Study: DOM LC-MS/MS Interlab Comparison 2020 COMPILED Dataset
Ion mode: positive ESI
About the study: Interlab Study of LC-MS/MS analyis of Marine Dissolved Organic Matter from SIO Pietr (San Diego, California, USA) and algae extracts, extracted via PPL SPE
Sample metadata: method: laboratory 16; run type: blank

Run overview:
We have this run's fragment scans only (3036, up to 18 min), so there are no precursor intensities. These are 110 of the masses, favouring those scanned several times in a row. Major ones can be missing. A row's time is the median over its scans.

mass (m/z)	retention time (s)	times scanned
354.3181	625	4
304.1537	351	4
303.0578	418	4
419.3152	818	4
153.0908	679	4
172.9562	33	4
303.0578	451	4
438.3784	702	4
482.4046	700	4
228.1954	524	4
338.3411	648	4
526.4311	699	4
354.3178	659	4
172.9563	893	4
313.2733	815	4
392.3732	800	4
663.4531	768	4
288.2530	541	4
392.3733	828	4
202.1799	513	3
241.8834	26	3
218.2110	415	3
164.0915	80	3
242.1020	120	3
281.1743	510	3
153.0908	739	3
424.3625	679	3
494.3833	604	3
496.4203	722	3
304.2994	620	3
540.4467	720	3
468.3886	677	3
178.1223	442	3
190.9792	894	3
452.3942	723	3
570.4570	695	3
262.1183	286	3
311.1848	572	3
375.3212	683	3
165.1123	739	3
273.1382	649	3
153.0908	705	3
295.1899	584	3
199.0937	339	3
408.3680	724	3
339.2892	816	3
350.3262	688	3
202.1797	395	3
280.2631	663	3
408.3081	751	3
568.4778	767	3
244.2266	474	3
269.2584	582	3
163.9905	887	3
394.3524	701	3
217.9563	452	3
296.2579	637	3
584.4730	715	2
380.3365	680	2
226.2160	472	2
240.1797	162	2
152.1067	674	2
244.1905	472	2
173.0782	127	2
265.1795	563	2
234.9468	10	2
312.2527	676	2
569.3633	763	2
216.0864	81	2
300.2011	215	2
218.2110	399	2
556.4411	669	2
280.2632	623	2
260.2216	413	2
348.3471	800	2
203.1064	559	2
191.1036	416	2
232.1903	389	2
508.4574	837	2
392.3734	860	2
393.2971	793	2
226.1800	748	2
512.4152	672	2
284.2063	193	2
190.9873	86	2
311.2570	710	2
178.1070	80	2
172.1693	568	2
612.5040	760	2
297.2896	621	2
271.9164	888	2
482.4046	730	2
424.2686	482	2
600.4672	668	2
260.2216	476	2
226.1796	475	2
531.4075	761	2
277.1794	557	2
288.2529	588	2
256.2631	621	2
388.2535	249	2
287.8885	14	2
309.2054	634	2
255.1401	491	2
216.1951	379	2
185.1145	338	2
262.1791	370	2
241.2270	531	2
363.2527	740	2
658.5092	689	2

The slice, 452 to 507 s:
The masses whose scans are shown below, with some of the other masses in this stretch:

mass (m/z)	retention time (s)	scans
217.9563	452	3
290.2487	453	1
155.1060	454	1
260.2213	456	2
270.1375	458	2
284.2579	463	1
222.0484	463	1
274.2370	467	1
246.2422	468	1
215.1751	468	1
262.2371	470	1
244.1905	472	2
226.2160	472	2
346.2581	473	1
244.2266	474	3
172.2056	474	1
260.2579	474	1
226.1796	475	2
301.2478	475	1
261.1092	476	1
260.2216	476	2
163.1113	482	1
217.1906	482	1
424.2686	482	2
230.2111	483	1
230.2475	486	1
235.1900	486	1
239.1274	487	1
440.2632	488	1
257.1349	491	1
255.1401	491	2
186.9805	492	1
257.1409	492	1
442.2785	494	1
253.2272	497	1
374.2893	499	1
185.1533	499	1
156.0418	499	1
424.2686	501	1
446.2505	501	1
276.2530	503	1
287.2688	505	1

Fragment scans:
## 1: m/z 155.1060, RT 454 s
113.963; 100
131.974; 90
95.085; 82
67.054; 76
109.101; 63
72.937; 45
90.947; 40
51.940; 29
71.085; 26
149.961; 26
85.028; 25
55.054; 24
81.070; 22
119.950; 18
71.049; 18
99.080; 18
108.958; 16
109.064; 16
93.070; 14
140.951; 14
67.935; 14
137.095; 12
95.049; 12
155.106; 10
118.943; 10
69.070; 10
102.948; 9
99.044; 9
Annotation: Losses from the precursor: H2O to 137.095, CH2O2 to 109.101, C2H6O to 109.064, C2H4O2 to 95.085. The ion is C9H15O2+.
Chance of each structure: 5-pentyl-3H-furan-2-one, CCCCCC1=CCC(=O)O1 as [M+H]+ 9%; 4-oxononanoic acid, CCCCCC(=O)CCC(=O)O as [M+H-H2O]+ 6%; not listed 85%

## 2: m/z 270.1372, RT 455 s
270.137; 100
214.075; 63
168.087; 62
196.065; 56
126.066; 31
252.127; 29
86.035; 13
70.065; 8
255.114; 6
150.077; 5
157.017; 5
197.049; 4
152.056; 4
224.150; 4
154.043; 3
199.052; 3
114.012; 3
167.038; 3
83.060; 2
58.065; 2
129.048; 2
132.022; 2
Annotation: Likely formula C11H19N5OS ([M+H]+, ion C11H20N5OS+). Class: Triazines.
Chance of each structure for C11H19N5OS [M+H]+: CS(=O)c1nc(NC2CC2)nc(NC(C)(C)C)n1 49%; not listed 51%

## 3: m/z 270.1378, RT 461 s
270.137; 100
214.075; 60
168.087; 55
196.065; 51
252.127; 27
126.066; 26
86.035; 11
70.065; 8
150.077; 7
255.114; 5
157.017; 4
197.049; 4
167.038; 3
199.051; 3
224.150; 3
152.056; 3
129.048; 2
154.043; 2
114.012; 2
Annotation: Likely formula C11H19N5OS ([M+H]+, ion C11H20N5OS+). Class: Triazines.
Chance of each structure for C11H19N5OS [M+H]+: CS(=O)c1nc(NC2CC2)nc(NC(C)(C)C)n1 49%; not listed 51%

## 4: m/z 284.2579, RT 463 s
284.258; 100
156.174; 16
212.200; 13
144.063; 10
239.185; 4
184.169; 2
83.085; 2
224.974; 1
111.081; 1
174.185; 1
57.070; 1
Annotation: The ion is C17H34NO2+.

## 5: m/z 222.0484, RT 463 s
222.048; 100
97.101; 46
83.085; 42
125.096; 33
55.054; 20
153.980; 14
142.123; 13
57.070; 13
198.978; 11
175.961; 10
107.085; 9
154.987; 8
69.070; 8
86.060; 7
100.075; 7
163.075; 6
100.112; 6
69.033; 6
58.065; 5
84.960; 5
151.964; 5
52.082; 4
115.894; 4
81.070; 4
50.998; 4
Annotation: Best ion formula, uncertain: C8H17BrNO+.
Chance of each structure for C8H16BrNO [M+H]+: CCCCCC(Br)CC(N)=O (in silico) 6%; 8-bromooctanamide, NC(=O)CCCCCCCBr 4%; not listed 90%

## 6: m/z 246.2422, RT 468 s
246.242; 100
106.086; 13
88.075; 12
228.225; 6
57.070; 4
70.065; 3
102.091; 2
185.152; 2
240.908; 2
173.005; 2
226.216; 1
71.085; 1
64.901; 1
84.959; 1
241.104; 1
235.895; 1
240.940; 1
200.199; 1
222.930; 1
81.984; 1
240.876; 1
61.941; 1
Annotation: Best ion formula, uncertain: C14H32NO2+. A better scan would help confirm this.

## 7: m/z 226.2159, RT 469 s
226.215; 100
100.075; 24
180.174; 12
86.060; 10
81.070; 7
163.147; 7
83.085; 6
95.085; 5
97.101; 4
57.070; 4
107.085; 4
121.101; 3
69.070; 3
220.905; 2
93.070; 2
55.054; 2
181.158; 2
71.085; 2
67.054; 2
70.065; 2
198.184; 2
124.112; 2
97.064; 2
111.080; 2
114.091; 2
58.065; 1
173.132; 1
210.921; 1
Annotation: The ion is C14H28NO+.

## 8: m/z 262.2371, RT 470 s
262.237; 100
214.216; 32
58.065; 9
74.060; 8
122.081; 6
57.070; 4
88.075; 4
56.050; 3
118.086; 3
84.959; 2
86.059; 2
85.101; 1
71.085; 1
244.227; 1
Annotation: The ion is C14H32NO3+.

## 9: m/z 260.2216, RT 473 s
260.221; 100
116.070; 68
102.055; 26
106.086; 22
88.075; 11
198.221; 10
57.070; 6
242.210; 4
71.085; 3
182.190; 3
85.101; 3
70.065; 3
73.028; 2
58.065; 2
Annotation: Likely formula C14H29NO3 ([M+H]+, ion C14H30NO3+).

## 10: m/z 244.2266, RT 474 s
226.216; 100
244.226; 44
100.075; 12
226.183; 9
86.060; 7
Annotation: Likely formula C14H29NO2 ([M+H]+, ion C14H30NO2+).

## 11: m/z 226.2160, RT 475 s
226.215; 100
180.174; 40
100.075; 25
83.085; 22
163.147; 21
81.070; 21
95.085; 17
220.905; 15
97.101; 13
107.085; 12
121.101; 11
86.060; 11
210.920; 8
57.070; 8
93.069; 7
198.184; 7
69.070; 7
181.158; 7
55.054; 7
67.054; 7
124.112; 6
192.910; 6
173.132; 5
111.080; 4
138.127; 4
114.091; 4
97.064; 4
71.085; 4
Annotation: The ion is C14H28NO+.

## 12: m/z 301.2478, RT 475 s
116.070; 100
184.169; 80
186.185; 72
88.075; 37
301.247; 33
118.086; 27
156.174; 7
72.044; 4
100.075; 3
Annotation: The ion is C16H33N2O3+.

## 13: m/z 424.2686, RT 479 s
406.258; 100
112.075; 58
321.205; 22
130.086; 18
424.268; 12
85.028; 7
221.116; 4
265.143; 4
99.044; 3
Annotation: Likely formula C23H37NO6 ([M+H]+, ion C23H38NO6+).

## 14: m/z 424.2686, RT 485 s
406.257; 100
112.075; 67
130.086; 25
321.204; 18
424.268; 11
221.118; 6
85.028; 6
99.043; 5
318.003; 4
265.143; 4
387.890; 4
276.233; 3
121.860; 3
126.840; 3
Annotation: Likely formula C23H37NO6 ([M+H]+, ion C23H38NO6+).

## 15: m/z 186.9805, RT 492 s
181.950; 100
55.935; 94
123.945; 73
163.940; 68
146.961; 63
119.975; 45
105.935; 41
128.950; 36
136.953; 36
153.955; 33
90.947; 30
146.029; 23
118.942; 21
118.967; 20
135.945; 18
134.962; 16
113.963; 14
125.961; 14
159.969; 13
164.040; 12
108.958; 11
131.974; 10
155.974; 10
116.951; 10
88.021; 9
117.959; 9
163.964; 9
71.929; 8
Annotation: Likely inorganic or metal-containing ion.

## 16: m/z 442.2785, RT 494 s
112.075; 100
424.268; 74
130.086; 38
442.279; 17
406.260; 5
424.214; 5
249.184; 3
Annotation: Best ion formula, uncertain: C23H40NO7+.

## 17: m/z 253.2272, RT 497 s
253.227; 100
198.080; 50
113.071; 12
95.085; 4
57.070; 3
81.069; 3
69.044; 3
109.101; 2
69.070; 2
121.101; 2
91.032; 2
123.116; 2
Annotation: Best ion formula, uncertain: C15H29N2O+.

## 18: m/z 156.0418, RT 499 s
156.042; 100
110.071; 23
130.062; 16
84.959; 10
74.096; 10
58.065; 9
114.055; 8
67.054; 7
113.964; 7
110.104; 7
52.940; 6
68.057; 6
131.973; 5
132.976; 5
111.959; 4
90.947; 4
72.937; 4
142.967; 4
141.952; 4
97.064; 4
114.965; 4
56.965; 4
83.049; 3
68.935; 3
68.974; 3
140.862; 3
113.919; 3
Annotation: Losses from the precursor: H3PO4 to 58.065. Formula: undetermined. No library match.

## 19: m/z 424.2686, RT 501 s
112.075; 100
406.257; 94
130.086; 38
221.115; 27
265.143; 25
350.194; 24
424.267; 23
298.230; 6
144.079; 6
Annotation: Likely formula C23H37NO6 ([M+H]+, ion C23H38NO6+).

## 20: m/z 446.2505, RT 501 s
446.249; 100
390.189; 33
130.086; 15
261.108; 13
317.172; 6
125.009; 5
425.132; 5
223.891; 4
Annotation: Elutes with scan 19, and the two masses fit one molecule, C23H37NO6, as [M+H]+ there and [M+Na]+ here. So this ion is probably C23H37NNaO6+.

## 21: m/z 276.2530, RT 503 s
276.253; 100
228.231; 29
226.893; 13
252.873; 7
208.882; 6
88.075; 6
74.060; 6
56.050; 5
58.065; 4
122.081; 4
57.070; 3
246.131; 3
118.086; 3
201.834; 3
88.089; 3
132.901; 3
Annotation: Best ion formula, uncertain: C15H34NO3+.
Chance of each structure for C15H33NO3 [M+H]+: CCCCCCCCCCC[N+]([O-])(CCO)CCO (in silico) 16%; not listed 84%

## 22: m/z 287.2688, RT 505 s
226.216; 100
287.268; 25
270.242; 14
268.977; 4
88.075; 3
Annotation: Likely formula C16H34N2O2 ([M+H]+, ion C16H35N2O2+).
Chance of each structure for C16H34N2O2 [M+H]+: N-[2-(2-hydroxyethylamino)ethyl]dodecanamide, CCCCCCCCCCCC(=O)NCCNCCO 23%; not listed 77%

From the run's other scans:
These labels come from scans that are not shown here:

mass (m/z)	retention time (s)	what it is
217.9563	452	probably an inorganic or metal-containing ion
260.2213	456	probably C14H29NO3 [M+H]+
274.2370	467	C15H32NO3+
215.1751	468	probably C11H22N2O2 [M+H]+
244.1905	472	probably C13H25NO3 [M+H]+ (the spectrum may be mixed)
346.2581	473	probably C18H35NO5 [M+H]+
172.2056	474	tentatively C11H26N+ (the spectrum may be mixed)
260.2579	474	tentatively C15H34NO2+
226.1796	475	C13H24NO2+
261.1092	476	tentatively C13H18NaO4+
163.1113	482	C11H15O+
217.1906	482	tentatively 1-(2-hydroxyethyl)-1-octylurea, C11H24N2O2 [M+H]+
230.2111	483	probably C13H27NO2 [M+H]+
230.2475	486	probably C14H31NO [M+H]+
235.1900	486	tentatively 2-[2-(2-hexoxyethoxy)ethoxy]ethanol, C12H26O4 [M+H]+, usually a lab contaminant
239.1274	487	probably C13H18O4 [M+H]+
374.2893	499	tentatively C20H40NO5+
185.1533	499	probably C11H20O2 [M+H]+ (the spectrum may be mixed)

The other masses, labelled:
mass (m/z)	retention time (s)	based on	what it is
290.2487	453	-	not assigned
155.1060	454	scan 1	C9H15O2+
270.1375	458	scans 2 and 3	probably C11H19N5OS [M+H]+
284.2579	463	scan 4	C17H34NO2+
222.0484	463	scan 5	tentatively C8H17BrNO+
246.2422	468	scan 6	tentatively C14H32NO2+
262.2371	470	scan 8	C14H32NO3+
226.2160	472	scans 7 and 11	C14H28NO+
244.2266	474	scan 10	probably C14H29NO2 [M+H]+
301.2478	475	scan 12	C16H33N2O3+
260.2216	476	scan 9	probably C14H29NO3 [M+H]+
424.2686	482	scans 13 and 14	probably C23H37NO6 [M+H]+
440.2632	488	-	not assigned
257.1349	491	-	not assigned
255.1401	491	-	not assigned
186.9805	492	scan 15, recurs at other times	probably an inorganic or metal-containing ion (perhaps background, or a peak's tail)
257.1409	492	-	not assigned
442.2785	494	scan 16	tentatively C23H40NO7+
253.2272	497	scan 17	tentatively C15H29N2O+
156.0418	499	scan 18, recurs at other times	not assigned (perhaps background, or a peak's tail)
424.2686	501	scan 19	probably C23H37NO6 [M+H]+
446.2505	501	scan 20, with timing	probably [M+Na]+ of the molecule that gives 424.2686 (C23H37NO6)
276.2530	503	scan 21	tentatively C15H34NO3+
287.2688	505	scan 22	probably C16H34N2O2 [M+H]+

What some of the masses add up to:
- At 501 s, 2 masses probably come from one molecule, C23H37NO6: 424.2686 [M+H]+ and 446.2505 [M+Na]+.